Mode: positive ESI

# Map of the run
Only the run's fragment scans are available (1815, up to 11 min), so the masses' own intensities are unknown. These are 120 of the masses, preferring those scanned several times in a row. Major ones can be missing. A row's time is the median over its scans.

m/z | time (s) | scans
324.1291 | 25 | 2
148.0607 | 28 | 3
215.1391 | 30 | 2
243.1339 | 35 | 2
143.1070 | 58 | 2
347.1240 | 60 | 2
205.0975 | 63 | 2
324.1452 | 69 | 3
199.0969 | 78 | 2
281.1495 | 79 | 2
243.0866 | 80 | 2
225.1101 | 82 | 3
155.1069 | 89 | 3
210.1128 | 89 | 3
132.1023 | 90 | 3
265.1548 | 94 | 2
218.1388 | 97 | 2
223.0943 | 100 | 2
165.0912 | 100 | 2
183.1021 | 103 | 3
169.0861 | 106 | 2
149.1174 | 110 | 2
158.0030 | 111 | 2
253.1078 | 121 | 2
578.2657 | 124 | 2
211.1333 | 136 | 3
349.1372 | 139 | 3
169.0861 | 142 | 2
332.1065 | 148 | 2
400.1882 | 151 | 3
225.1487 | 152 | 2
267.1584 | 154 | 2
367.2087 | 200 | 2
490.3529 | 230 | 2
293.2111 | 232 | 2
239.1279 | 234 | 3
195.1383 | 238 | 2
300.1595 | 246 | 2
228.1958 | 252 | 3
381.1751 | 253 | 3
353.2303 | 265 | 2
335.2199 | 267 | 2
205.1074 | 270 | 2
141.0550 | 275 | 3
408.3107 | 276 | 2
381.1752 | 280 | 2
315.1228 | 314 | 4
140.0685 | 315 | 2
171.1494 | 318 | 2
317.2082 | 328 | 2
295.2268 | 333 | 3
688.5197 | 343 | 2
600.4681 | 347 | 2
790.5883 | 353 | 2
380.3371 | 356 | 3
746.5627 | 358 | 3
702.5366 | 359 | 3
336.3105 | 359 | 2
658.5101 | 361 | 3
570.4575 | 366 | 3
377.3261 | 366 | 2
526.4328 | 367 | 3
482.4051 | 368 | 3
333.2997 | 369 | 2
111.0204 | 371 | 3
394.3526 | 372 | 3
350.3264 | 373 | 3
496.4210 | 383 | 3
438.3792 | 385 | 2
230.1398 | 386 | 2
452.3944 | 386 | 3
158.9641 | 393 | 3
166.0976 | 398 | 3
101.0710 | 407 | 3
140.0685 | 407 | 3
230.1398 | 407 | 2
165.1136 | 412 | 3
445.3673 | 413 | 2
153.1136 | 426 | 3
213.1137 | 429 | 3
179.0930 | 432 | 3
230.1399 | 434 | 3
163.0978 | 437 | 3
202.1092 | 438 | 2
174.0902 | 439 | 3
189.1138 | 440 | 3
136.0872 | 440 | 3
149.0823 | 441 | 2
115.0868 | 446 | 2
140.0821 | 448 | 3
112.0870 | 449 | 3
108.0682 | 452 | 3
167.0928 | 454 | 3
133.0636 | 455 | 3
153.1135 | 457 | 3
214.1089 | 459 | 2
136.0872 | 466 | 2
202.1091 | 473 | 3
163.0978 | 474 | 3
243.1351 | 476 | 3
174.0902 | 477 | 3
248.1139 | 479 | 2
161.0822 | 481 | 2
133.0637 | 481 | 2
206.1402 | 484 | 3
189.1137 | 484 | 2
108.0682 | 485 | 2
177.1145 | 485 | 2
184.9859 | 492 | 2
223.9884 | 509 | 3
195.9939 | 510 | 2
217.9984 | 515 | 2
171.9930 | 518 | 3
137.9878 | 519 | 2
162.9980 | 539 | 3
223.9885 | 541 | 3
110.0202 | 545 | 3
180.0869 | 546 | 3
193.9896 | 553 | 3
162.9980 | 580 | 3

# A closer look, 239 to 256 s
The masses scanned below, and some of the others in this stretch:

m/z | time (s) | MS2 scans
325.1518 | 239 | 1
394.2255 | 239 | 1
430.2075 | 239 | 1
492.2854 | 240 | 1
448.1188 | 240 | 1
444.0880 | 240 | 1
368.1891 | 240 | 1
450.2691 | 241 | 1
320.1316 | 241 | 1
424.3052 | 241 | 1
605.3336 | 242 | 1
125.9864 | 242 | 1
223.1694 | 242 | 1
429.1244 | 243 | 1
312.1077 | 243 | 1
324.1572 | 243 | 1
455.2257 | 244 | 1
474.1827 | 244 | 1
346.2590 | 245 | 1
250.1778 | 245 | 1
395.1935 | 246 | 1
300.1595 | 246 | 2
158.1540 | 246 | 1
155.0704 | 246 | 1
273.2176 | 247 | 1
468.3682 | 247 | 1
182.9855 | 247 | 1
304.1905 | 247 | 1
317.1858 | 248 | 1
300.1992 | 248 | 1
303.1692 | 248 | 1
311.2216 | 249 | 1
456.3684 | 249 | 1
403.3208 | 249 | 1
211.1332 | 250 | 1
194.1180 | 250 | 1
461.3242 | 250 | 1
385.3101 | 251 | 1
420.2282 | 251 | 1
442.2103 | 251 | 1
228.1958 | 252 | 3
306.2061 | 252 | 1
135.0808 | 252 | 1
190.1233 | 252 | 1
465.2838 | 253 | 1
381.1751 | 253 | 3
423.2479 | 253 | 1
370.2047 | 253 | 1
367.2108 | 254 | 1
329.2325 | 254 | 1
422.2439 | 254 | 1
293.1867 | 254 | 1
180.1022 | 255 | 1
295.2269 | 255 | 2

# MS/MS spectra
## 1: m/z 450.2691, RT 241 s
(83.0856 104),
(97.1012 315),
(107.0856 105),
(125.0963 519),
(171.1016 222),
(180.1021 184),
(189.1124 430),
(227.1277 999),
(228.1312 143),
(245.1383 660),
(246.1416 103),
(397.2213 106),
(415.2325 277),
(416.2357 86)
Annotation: Best ion formula, uncertain: C21H40NO9+.
Peak formulas, by exact mass:
  83.0856 C6H11+
  97.1012 C7H13+
  107.0856 C8H11+
  125.0963 C8H13O+
  171.1016 C9H15O3+
  180.1021 C10H14NO2+
  189.1124 C9H17O4+
  227.1277 C12H19O4+
  245.1383 C12H21O5+
  397.2213 C21H33O7+ (2 H2O + NH3 lost)
  415.2325 C21H35O8+ (H2O + NH3 lost)

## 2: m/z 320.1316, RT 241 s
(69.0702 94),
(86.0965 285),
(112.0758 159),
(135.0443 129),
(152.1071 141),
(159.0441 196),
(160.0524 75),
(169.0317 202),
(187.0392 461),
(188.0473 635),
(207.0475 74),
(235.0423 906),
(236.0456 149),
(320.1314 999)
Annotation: Ion C17H22NO3S+, likely [M+H]+ of C17H21NO3S; structure open.
Peak formulas, by exact mass:
  69.0702 C5H9+
  86.0965 C5H12N+
  112.0758 C6H10NO+
  135.0443 C8H7O2+ (C9H15NOS lost)
  152.1071 C9H14NO+ (C8H8O2S lost)
  159.0441 C10H7O2+ (C7H15NOS lost)
  169.0317 C8H9O2S+ (C9H13NO lost)
  187.0392 C11H7O3+ (C6H15NS lost)
  188.0473 C11H8O3+•
  207.0475 C11H11O2S+ (C6H11NO lost)
  235.0423 C12H11O3S+ (C5H11N lost)
  320.1314 C17H22NO3S+ precursor

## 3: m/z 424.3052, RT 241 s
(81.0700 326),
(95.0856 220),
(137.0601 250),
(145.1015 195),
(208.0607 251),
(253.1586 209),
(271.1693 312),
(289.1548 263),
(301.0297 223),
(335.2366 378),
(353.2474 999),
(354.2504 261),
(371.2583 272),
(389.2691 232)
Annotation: Best ion formula, uncertain: C24H42NO5+. Likely class: Steroids and steroid derivatives.
Peak formulas, by exact mass:
  81.0700 C6H9+
  95.0856 C7H11+
  137.0601 C8H9O2+
  145.1015 C11H13+
  208.0607 C10H10NO4+
  335.2366 C24H31O+
  353.2474 C24H33O2+
  371.2583 C24H35O3+ (2 H2O + NH3 lost)
  389.2691 C24H37O4+ (H2O + NH3 lost)

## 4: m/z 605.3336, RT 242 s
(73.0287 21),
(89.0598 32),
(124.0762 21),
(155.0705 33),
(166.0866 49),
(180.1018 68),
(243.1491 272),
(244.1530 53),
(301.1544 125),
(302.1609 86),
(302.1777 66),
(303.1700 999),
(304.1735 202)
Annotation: Ion C34H45N4O6+, likely [2M+H]+ of C17H22N2O3; structure open. Another ion of the same compound would help confirm this.
Peak formulas, by exact mass:
  166.0866 C9H12NO2+
  180.1018 C10H14NO2+
  243.1491 C15H19N2O+
  301.1544 C17H21N2O3+
  302.1609 C14H24NO6+
  303.1700 C17H23N2O3+

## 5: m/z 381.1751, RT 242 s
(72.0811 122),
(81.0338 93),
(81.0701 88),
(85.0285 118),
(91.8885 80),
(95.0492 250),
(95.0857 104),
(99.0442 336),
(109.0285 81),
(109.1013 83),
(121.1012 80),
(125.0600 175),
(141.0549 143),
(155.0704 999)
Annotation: Ion formula C16H29O10+; adduct and structure open.
Peak formulas, by exact mass:
  81.0338 C5H5O+
  81.0701 C6H9+
  85.0285 C4H5O2+
  95.0492 C6H7O+
  95.0857 C7H11+
  99.0442 C5H7O2+
  109.0285 C6H5O2+
  109.1013 C8H13+
  121.1012 C9H13+
  125.0600 C7H9O2+
  141.0549 C7H9O3+
  155.0704 C8H11O3+

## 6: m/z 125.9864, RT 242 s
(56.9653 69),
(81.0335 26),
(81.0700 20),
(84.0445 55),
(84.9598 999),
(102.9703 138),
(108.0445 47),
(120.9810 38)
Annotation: Reads as calcium adduct ion (CaC3H4NO2+).

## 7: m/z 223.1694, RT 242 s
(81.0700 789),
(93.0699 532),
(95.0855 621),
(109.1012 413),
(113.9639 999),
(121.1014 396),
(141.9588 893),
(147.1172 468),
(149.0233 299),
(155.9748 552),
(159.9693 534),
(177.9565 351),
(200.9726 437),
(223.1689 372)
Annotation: Ion formula C14H23O2+; adduct and structure open.
Peak formulas, by exact mass:
  81.0700 C6H9+ (C8H14O2 lost)
  93.0699 C7H9+ (C7H14O2 lost)
  95.0855 C7H11+ (C7H12O2 lost)
  109.1012 C8H13+ (C6H10O2 lost)
  121.1014 C9H13+ (C5H10O2 lost)
  147.1172 C11H15+ (C3H8O2 lost)
  223.1689 C14H23O2+ precursor

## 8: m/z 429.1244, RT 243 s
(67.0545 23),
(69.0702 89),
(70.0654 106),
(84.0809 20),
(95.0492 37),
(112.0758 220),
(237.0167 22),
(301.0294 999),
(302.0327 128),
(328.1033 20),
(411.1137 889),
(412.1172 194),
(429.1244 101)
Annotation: Ion C17H19F6N2O4+, likely [M+H]+ of C17H18F6N2O4; structure open. Likely class: Benzene and substituted derivatives.
Structure candidates for C17H18F6N2O4 [M+H]+, most likely first:
  O=C1CCCC(CNC(=O)c2cc(OCC(F)(F)F)ccc2OCC(F)(F)F)N1: 0.44
  none of these: 0.56
Peak formulas, by exact mass:
  69.0702 C5H9+
  70.0654 C4H8N+
  112.0758 C6H10NO+
  411.1137 C17H17F6N2O3+ (H2O lost)
  429.1244 C17H19F6N2O4+ precursor

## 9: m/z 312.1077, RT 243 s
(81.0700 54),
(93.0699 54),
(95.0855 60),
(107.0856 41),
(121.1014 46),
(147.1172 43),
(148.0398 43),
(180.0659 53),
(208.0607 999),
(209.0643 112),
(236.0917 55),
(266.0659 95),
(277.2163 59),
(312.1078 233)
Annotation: Ion C14H18NO7+, likely [M+H]+ of C14H17NO7; structure open.
Peak formulas, by exact mass:
  81.0700 C6H9+
  93.0699 C7H9+
  95.0855 C7H11+
  107.0856 C8H11+
  121.1014 C9H13+ (C5H5NO7 lost)
  147.1172 C11H15+ (C3H3NO7 lost)
  148.0398 C8H6NO2+ (C6H12O5 lost)
  180.0659 C9H10NO3+ (C5H8O4 lost)
  208.0607 C10H10NO4+ (C4H8O3 lost)
  236.0917 C12H14NO4+ (C2H4O3 lost)
  266.0659 C12H12NO6+ (C2H6O lost)
  312.1078 C14H18NO7+ precursor

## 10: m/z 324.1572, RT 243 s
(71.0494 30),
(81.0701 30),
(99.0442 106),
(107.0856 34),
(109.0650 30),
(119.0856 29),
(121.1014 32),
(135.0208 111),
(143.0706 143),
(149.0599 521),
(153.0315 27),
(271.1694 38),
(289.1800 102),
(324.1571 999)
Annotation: Best ion formula, uncertain: C18H23NNaO3+. This scan alone may not settle the call.
Peak formulas, by exact mass:
  71.0494 C4H7O+
  81.0701 C6H9+
  99.0442 C5H7O2+
  107.0856 C8H11+
  109.0650 C7H9O+
  119.0856 C9H11+
  121.1014 C9H13+
  143.0706 C7H11O3+ (C11H12NNa lost)
  149.0599 C9H9O2+ (C9H14NNaO lost)
  153.0315 C9H6NaO+ (C9H17NO2 lost)
  271.1694 C18H23O2+ (NNaO lost)
  324.1571 C18H23NNaO3+ precursor

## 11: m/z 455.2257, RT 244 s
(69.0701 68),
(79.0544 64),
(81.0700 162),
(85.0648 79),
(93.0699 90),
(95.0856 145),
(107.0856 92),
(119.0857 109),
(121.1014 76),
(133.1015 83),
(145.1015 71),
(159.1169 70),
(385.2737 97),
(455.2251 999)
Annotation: Best ion formula, uncertain: C21H36NaO9+.
Peak formulas, by exact mass:
  69.0701 C5H9+
  79.0544 C6H7+
  81.0700 C6H9+
  85.0648 C5H9O+
  93.0699 C7H9+
  95.0856 C7H11+
  107.0856 C8H11+
  119.0857 C9H11+
  121.1014 C9H13+
  133.1015 C10H13+
  145.1015 C11H13+
  159.1169 C12H15+
  455.2251 C21H36NaO9+ precursor

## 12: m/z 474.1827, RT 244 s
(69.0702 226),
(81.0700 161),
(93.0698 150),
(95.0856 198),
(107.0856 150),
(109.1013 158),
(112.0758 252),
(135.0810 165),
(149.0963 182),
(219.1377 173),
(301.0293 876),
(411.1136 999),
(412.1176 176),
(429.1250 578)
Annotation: Neutral losses: C2H7N to 429.1250. Fragments with one fitting formula: 149.0963 C10H13O+, 135.0810 C9H11O+, 112.0758 C6H10NO+, 109.1013 C8H13+, 107.0856 C8H11+, 95.0856 C7H11+, 93.0698 C7H9+, 81.0700 C6H9+, 69.0702 C5H9+. No formula scored well. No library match.

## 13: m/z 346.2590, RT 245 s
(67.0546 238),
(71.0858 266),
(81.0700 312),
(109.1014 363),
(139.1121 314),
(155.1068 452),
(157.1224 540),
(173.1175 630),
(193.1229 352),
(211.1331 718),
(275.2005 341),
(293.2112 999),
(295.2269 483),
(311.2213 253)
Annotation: Ion C18H36NO5+, likely [M+NH4]+ of C18H32O5; structure open.
Peak formulas, by exact mass:
  67.0546 C5H7+
  71.0858 C5H11+
  81.0700 C6H9+
  109.1014 C8H13+
  139.1121 C9H15O+
  155.1068 C9H15O2+ (C9H21NO3 lost)
  157.1224 C9H17O2+ (C9H19NO3 lost)
  173.1175 C9H17O3+ (C9H19NO2 lost)
  275.2005 C18H27O2+
  293.2112 C18H29O3+ (2 H2O + NH3 lost)
  311.2213 C18H31O4+ (H2O + NH3 lost)

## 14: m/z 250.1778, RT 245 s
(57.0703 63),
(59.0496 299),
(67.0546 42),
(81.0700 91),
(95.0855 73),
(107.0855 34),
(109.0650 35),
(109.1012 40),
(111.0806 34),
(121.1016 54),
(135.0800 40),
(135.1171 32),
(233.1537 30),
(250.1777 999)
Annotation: Tentatively 13-aminotridec-8-enoic acid, NCCCCC=CCCCCCCC(=O)O or a related isomer (C13H25NO2, [M+Na]+). Likely class: Fatty Acyls. Another ion of the same compound would help confirm this.
Peak formulas, by exact mass:
  57.0703 C4H9+ (C9H16NNaO2 lost)
  59.0496 C3H7O+ (C10H18NNaO lost)
  67.0546 C5H7+ (C8H18NNaO2 lost)
  81.0700 C6H9+ (C7H16NNaO2 lost)
  95.0855 C7H11+ (C6H14NNaO2 lost)
  107.0855 C8H11+
  109.0650 C7H9O+
  109.1012 C8H13+ (C5H12NNaO2 lost)
  111.0806 C7H11O+ (C6H14NNaO lost)
  121.1016 C9H13+
  135.0800 C9H11O+
  135.1171 C10H15+
  250.1777 C13H25NNaO2+ precursor

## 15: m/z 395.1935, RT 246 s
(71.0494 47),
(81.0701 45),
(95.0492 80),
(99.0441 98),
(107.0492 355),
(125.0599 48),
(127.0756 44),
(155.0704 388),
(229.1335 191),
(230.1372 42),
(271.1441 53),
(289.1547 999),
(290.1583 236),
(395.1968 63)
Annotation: Fragments with one fitting formula: 155.0704 C8H11O3+, 107.0492 C7H7O+, 99.0441 C5H7O2+, 95.0492 C6H7O+. No formula scored well. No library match.

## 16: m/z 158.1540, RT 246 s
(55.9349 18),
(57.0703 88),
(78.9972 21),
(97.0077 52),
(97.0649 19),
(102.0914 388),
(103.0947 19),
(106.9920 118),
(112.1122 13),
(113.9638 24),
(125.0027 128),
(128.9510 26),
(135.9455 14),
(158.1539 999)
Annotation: Ion formula C9H20NO+; adduct and structure open.
Peak formulas, by exact mass:
  57.0703 C4H9+ (C5H11NO lost)
  102.0914 C5H12NO+ (C4H8 lost)
  158.1539 C9H20NO+ precursor

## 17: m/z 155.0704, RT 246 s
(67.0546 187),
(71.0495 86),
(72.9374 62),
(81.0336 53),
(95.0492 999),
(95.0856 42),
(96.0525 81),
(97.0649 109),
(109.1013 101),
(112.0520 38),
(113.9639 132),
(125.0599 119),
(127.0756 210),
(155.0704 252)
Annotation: Ion formula C8H11O3+; adduct and structure open.
Peak formulas, by exact mass:
  67.0546 C5H7+ (C3H4O3 lost)
  71.0495 C4H7O+ (C4H4O2 lost)
  81.0336 C5H5O+ (C3H6O2 lost)
  95.0492 C6H7O+ (C2H4O2 lost)
  97.0649 C6H9O+ (C2H2O2 lost)
  125.0599 C7H9O2+ (CH2O lost)
  127.0756 C7H11O2+ (CO lost)
  155.0704 C8H11O3+ precursor

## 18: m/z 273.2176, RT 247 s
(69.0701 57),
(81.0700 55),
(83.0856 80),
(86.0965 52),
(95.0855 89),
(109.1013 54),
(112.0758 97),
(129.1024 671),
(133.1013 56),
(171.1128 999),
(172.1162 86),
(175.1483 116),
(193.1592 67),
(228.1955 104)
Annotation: Ion formula C14H29N2O3+; adduct and structure open. Another ion of the same compound would help confirm this.
Peak formulas, by exact mass:
  69.0701 C5H9+
  81.0700 C6H9+ (C8H20N2O3 lost)
  83.0856 C6H11+ (C8H18N2O3 lost)
  86.0965 C5H12N+ (C9H17NO3 lost)
  95.0855 C7H11+ (C7H18N2O3 lost)
  109.1013 C8H13+ (C6H16N2O3 lost)
  112.0758 C6H10NO+ (C8H19NO2 lost)
  129.1024 C6H13N2O+ (C8H16O2 lost)
  133.1013 C10H13+
  171.1128 C8H15N2O2+ (C6H14O lost)
  175.1483 C13H19+
  193.1592 C13H21O+
  228.1955 C13H26NO2+ (CH3NO lost)

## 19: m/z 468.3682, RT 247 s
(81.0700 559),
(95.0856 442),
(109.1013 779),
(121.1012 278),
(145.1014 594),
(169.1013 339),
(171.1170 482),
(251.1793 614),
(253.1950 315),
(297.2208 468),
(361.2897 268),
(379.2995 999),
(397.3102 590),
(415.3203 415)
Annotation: Ion C27H50NO5+, likely [M+NH4]+ of C27H46O5; structure open. Likely class: Steroids and steroid derivatives.
Peak formulas, by exact mass:
  81.0700 C6H9+
  95.0856 C7H11+
  109.1013 C8H13+
  121.1012 C9H13+
  145.1014 C11H13+
  169.1013 C13H13+
  171.1170 C13H15+
  251.1793 C19H23+
  253.1950 C19H25+
  379.2995 C27H39O+
  397.3102 C27H41O2+
  415.3203 C27H43O3+ (2 H2O + NH3 lost)

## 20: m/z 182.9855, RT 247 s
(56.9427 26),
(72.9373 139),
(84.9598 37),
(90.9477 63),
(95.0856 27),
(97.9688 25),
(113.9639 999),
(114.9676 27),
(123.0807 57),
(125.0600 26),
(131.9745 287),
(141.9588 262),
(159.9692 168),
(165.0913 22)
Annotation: Reads as inorganic or metal-containing ion.

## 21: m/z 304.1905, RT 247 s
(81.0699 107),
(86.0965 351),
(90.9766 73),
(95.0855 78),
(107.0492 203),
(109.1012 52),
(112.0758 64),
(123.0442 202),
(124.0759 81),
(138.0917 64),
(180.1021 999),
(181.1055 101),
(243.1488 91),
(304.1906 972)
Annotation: Ion formula C18H26NO3+; adduct and structure open.
Peak formulas, by exact mass:
  81.0699 C6H9+
  86.0965 C5H12N+
  95.0855 C7H11+
  107.0492 C7H7O+ (C11H19NO2 lost)
  109.1012 C8H13+ (C10H13NO3 lost)
  112.0758 C6H10NO+ (C12H16O2 lost)
  123.0442 C7H7O2+ (C11H19NO lost)
  124.0759 C7H10NO+ (C11H16O2 lost)
  138.0917 C8H12NO+ (C10H14O2 lost)
  180.1021 C10H14NO2+ (C8H12O lost)
  304.1906 C18H26NO3+ precursor

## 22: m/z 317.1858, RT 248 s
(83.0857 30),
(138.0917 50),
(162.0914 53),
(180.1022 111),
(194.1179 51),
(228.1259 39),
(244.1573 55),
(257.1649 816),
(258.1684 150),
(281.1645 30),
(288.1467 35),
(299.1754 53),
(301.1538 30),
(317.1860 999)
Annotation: Best ion formula, uncertain: C18H25N2O3+.
Peak formulas, by exact mass:
  138.0917 C8H12NO+ (C10H13NO2 lost)
  162.0914 C10H12NO+ (C8H13NO2 lost)
  180.1022 C10H14NO2+ (C8H11NO lost)
  194.1179 C11H16NO2+ (C7H9NO lost)
  257.1649 C16H21N2O+ (C2H4O2 lost)
  299.1754 C18H23N2O2+ (H2O lost)
  317.1860 C18H25N2O3+ precursor

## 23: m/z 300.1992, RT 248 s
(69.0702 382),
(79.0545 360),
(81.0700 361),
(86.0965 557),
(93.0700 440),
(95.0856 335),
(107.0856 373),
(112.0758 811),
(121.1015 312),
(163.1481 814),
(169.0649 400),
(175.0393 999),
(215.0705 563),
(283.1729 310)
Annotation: Best ion formula, uncertain: C16H30NO2S+.
Peak formulas, by exact mass:
  69.0702 C5H9+
  79.0545 C6H7+
  81.0700 C6H9+
  86.0965 C5H12N+
  93.0700 C7H9+
  95.0856 C7H11+
  107.0856 C8H11+ (C8H19NO2S lost)
  112.0758 C6H10NO+ (C10H20OS lost)
  121.1015 C9H13+ (C7H17NO2S lost)
  163.1481 C12H19+ (C4H11NO2S lost)
  283.1729 C16H27O2S+ (NH3 lost)

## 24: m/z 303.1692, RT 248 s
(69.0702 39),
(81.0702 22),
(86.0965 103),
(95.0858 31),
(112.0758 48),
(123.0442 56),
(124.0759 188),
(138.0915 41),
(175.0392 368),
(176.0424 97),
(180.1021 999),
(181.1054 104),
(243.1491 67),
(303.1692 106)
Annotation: Best ion formula, uncertain: C17H23N2O3+.
Structure candidates for C17H19NO3 [M+NH4]+, most likely first:
  Piperine, O=C(C=CC=Cc1ccc2c(c1)OCO2)N1CCCCC1: 0.21
  none of these: 0.79
Peak formulas, by exact mass:
  86.0965 C5H12N+
  112.0758 C6H10NO+ (C11H13NO2 lost)
  123.0442 C7H7O2+ (C10H16N2O lost)
  124.0759 C7H10NO+ (C10H13NO2 lost)
  138.0915 C8H12NO+ (C9H11NO2 lost)
  175.0392 C10H7O3+ (C7H16N2 lost)
  180.1021 C10H14NO2+ (C7H9NO lost)
  243.1491 C15H19N2O+ (C2H4O2 lost)
  303.1692 C17H23N2O3+ precursor

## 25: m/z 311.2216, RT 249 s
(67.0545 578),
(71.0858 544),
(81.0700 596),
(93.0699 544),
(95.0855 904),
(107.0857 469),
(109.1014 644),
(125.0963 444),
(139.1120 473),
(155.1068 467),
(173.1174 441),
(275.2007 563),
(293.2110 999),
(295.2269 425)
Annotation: Elutes with scan 13, and the two masses fit one molecule, C18H32O5, as [M+NH4]+ there and [M+H-H2O]+ here. That would make the ion C18H31O4+.
Peak formulas, by exact mass:
  67.0545 C5H7+
  71.0858 C5H11+
  81.0700 C6H9+
  93.0699 C7H9+
  95.0855 C7H11+
  107.0857 C8H11+
  109.1014 C8H13+
  125.0963 C8H13O+ (C10H18O3 lost)
  139.1120 C9H15O+ (C9H16O3 lost)
  155.1068 C9H15O2+ (C9H16O2 lost)
  173.1174 C9H17O3+ (C9H14O lost)
  275.2007 C18H27O2+ (2 H2O lost)
  293.2110 C18H29O3+ (H2O lost)

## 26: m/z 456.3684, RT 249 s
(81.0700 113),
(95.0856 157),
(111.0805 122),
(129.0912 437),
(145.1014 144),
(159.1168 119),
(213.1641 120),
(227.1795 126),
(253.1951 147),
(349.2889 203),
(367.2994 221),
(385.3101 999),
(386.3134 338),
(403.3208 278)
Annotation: Tentatively CC(O)C(O)CCC(C)C1CCC2C3C(O)CC4CC(O)CCC4(C)C3CC(O)C12C or a related isomer (C26H46O5, [M+NH4]+). Likely class: Steroids and steroid derivatives.
Structure candidates for C26H46O5 [M+NH4]+, most likely first:
  CC(O)C(O)CCC(C)C1CCC2C3C(O)CC4CC(O)CCC4(C)C3CC(O)C12C: 0.22
  CC(CCC(O)CCO)C1CCC2C3C(O)CC4CC(O)CCC4(C)C3CC(O)C12C: 0.13
  none of these: 0.65
Peak formulas, by exact mass:
  81.0700 C6H9+
  95.0856 C7H11+
  111.0805 C7H11O+
  129.0912 C7H13O2+
  145.1014 C11H13+
  159.1168 C12H15+
  213.1641 C16H21+
  227.1795 C17H23+
  367.2994 C26H39O+
  385.3101 C26H41O2+
  403.3208 C26H43O3+ (2 H2O + NH3 lost)

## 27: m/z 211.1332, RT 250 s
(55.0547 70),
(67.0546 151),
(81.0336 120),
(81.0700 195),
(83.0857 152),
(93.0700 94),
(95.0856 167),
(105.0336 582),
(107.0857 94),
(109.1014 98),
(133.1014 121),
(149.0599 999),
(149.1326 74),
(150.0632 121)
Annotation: Ion formula C12H19O3+; adduct and structure open.
Peak formulas, by exact mass:
  55.0547 C4H7+ (C8H12O3 lost)
  67.0546 C5H7+ (C7H12O3 lost)
  81.0336 C5H5O+ (C7H14O2 lost)
  81.0700 C6H9+ (C6H10O3 lost)
  83.0857 C6H11+ (C6H8O3 lost)
  93.0700 C7H9+ (C5H10O3 lost)
  95.0856 C7H11+ (C5H8O3 lost)
  105.0336 C7H5O+
  107.0857 C8H11+ (C4H8O3 lost)
  109.1014 C8H13+ (C4H6O3 lost)
  133.1014 C10H13+ (C2H6O3 lost)
  149.0599 C9H9O2+
  149.1326 C11H17+ (CH2O3 lost)

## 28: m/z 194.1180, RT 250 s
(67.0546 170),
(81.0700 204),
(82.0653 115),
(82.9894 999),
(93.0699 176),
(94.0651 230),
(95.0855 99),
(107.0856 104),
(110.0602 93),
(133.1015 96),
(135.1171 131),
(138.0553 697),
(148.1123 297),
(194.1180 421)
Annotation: Ion C11H16NO2+, likely [M+H]+ of C11H15NO2; structure open. This scan alone may not settle the call.
Structure candidates for C11H15NO2 [M+H]+, most likely first:
  Butyl 4-aminobenzoate, CCCCOC(=O)c1ccc(N)cc1: 0.08
  4-(Butylamino)benzoic acid, CCCCNc1ccc(C(=O)O)cc1: 0.05
  none of these: 0.87
Peak formulas, by exact mass:
  67.0546 C5H7+ (C6H9NO2 lost)
  81.0700 C6H9+ (C5H7NO2 lost)
  82.0653 C5H8N+ (C6H8O2 lost)
  93.0699 C7H9+ (C4H7NO2 lost)
  94.0651 C6H8N+ (C5H8O2 lost)
  95.0855 C7H11+ (C4H5NO2 lost)
  107.0856 C8H11+ (C3H5NO2 lost)
  110.0602 C6H8NO+ (C5H8O lost)
  133.1015 C10H13+ (CH3NO2 lost)
  135.1171 C10H15+ (CHNO2 lost)
  138.0553 C7H8NO2+ (C4H8 lost)
  148.1123 C10H14N+ (CH2O2 lost)
  194.1180 C11H16NO2+ precursor

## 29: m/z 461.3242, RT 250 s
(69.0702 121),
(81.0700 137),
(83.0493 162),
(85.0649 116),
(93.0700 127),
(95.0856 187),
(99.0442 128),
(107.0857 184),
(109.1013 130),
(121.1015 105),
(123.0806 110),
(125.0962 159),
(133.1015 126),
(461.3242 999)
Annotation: Appears at about the same time as scan 26, and the two masses fit one molecule, C26H46O5, as [M+NH4]+ there and [M+Na]+ here. From this scan alone: [M+Na]+ of C26H46O5; probably CC(CCC(O)CCO)C1CCC2C3C(O)CC4CC(O)CCC4(C)C3CC(O)C12C or a near isomer. Likely class: Steroids and steroid derivatives. Another ion of the same compound would help confirm this.
Peak formulas, by exact mass:
  69.0702 C5H9+
  81.0700 C6H9+
  83.0493 C5H7O+
  85.0649 C5H9O+
  93.0700 C7H9+
  95.0856 C7H11+
  99.0442 C5H7O2+
  107.0857 C8H11+
  109.1013 C8H13+
  121.1015 C9H13+
  123.0806 C8H11O+
  125.0962 C8H13O+
  133.1015 C10H13+
  461.3242 C26H46NaO5+ precursor

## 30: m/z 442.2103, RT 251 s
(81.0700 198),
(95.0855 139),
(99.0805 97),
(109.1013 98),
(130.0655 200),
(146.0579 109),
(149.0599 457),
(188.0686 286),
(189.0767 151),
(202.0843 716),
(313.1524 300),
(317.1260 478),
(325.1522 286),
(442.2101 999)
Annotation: Best ion formula, uncertain: C25H29N3NaO3+.
Peak formulas, by exact mass:
  81.0700 C6H9+
  95.0855 C7H11+
  99.0805 C6H11O+
  109.1013 C8H13+
  130.0655 C9H8N+
  146.0579 C7H9NNaO+
  149.0599 C9H9O2+
  188.0686 C9H11NNaO2+
  189.0767 C9H12NNaO2+•
  202.0843 C10H13NNaO2+
  313.1524 C16H22N2NaO3+ (C9H7N lost)
  317.1260 C18H18N2NaO2+ (C7H11NO lost)
  325.1522 C17H22N2NaO3+ (C8H7N lost)
  442.2101 C25H29N3NaO3+ precursor

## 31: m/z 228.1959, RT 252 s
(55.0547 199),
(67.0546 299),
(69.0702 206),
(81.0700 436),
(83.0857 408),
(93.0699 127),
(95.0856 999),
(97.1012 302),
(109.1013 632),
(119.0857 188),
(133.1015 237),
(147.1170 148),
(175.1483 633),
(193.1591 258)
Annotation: Ion formula C13H26NO2+; adduct and structure open. Likely class: Fatty Acyls.
Peak formulas, by exact mass:
  55.0547 C4H7+ (C9H19NO2 lost)
  67.0546 C5H7+ (C8H19NO2 lost)
  69.0702 C5H9+ (C8H17NO2 lost)
  81.0700 C6H9+ (C7H17NO2 lost)
  83.0857 C6H11+ (C7H15NO2 lost)
  93.0699 C7H9+
  95.0856 C7H11+ (C6H15NO2 lost)
  97.1012 C7H13+ (C6H13NO2 lost)
  109.1013 C8H13+ (C5H13NO2 lost)
  119.0857 C9H11+
  133.1015 C10H13+
  147.1170 C11H15+
  175.1483 C13H19+ (2 H2O + NH3 lost)
  193.1591 C13H21O+ (H2O + NH3 lost)

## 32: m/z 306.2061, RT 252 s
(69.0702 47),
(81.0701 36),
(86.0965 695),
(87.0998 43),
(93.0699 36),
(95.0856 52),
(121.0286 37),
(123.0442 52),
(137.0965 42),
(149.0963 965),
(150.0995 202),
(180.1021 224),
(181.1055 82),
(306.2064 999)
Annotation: Best ion formula, uncertain: C18H28NO3+.
Structure candidates for C18H27NO3 [M+H]+, most likely first:
  O=C(CCCCCCc1ccc(O)c(O)c1)N1CCCCC1 (in silico): 0.15
  none of these: 0.85
Peak formulas, by exact mass:
  69.0702 C5H9+
  86.0965 C5H12N+
  95.0856 C7H11+
  123.0442 C7H7O2+ (C11H21NO lost)
  137.0965 C9H13O+ (C9H15NO2 lost)
  149.0963 C10H13O+ (C8H15NO2 lost)
  180.1021 C10H14NO2+ (C8H14O lost)
  306.2064 C18H28NO3+ precursor

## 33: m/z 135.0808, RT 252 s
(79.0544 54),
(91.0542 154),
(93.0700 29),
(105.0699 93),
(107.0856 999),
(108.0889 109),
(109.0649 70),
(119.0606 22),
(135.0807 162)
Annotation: Ion formula C9H11O+; adduct and structure open. Likely class: Benzene and substituted derivatives.
Peak formulas, by exact mass:
  79.0544 C6H7+ (C3H4O lost)
  91.0542 C7H7+ (C2H4O lost)
  105.0699 C8H9+ (CH2O lost)
  107.0856 C8H11+ (CO lost)
  109.0649 C7H9O+ (C2H2 lost)
  135.0807 C9H11O+ precursor

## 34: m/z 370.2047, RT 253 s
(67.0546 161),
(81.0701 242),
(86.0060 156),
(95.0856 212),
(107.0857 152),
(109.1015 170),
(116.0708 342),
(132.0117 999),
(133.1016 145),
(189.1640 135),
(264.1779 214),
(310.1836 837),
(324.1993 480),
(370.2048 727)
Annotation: Ion C19H32NO4S+, likely [M+H]+ of C19H31NO4S; structure open. Likely class: Carboxylic acids and derivatives.
Peak formulas, by exact mass:
  67.0546 C5H7+
  81.0701 C6H9+
  86.0060 C3H4NS+
  95.0856 C7H11+
  107.0857 C8H11+
  109.1015 C8H13+
  116.0708 C5H10NO2+
  132.0117 C4H6NO2S+
  133.1016 C10H13+
  189.1640 C14H21+ (C5H11NO4S lost)
  264.1779 C16H26NS+ (C3H6O4 lost)
  310.1836 C17H28NO2S+ (C2H4O2 lost)
  324.1993 C18H30NO2S+ (CH2O2 lost)
  370.2048 C19H32NO4S+ precursor

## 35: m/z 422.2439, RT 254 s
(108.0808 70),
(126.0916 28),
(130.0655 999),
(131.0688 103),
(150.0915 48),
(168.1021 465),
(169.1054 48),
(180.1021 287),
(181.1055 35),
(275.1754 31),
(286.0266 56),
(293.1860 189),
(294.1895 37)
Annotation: Ion C25H32N3O3+, likely [M+H]+ of C25H31N3O3; structure open.
Peak formulas, by exact mass:
  108.0808 C7H10N+
  130.0655 C9H8N+
  150.0915 C9H12NO+
  168.1021 C9H14NO2+
  180.1021 C10H14NO2+
  293.1860 C16H25N2O3+ (C9H7N lost)

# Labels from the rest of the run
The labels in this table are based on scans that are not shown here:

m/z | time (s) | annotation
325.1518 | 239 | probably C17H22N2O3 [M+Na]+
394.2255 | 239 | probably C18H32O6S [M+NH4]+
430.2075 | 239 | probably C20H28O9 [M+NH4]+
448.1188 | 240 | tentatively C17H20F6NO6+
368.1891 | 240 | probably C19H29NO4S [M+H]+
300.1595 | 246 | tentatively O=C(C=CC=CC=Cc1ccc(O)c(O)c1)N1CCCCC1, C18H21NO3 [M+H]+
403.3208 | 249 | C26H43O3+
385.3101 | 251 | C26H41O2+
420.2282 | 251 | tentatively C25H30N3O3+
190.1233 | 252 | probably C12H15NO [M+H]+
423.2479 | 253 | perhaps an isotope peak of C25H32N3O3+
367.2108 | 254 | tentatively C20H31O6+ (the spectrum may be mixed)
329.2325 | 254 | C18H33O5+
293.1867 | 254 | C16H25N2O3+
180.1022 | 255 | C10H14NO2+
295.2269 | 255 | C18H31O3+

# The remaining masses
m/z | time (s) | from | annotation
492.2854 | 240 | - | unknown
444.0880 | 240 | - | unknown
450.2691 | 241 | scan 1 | tentatively C21H40NO9+
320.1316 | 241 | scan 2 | probably C17H21NO3S [M+H]+
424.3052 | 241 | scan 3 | tentatively C24H42NO5+
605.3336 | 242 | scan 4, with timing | probably [2M+H]+ of the molecule that gives 325.1518 (C17H22N2O3)
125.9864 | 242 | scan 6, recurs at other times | probably a calcium adduct ion (perhaps background, or a peak's tail)
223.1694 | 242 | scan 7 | C14H23O2+
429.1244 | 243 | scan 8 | probably C17H18F6N2O4 [M+H]+
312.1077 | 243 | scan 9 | probably C14H17NO7 [M+H]+
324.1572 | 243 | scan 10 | tentatively C18H23NNaO3+
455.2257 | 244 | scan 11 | tentatively C21H36NaO9+
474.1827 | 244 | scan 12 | unknown
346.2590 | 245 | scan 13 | probably C18H32O5 [M+NH4]+
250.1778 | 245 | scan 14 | tentatively 13-aminotridec-8-enoic acid or an isomer, C13H25NO2 [M+Na]+
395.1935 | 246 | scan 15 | unknown
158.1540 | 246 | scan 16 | C9H20NO+
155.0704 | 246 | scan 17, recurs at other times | C8H11O3+ (perhaps background, or a peak's tail)
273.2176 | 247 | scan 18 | probably C14H29N2O3+
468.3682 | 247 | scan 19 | probably C27H46O5 [M+NH4]+
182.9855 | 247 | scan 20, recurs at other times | probably an inorganic or metal-containing ion (perhaps background, or a peak's tail)
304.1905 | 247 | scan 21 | C18H26NO3+
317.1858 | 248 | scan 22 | tentatively C18H25N2O3+
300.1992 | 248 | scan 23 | tentatively C16H30NO2S+
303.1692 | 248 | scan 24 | tentatively C17H23N2O3+
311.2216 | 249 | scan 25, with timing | probably [M+H-H2O]+ of the molecule that gives 346.2590 (C18H32O5)
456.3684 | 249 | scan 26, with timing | tentatively CC(O)C(O)CCC(C)C1CCC2C3C(O)CC4CC(O)CCC4(C)C3CC(O)C12C or an isomer, C26H46O5 [M+NH4]+, though it may just be [M+NH4]+ of the molecule that gives 461.3242 (C26H46O5)
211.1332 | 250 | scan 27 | C12H19O3+
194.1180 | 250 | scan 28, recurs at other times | probably C11H15NO2 [M+H]+ (perhaps background, or a peak's tail)
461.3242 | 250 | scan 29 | likely CC(CCC(O)CCO)C1CCC2C3C(O)CC4CC(O)CCC4(C)C3CC(O)C12C or an isomer, C26H46O5 [M+Na]+
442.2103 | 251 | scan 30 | tentatively C25H29N3NaO3+
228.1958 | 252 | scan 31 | C13H26NO2+
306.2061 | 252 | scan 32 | tentatively C18H28NO3+
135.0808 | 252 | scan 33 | C9H11O+
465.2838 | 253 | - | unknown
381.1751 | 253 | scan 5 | C16H29O10+
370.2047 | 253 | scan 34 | probably C19H31NO4S [M+H]+
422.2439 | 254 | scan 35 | probably C25H31N3O3 [M+H]+

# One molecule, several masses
- At 239 s, 2 masses probably come from one molecule, C17H22N2O3: 325.1518 [M+Na]+ and 605.3336 [2M+H]+.
- At 245 s, 2 masses probably come from one molecule, C18H32O5: 346.2590 [M+NH4]+ and 311.2216 [M+H-H2O]+.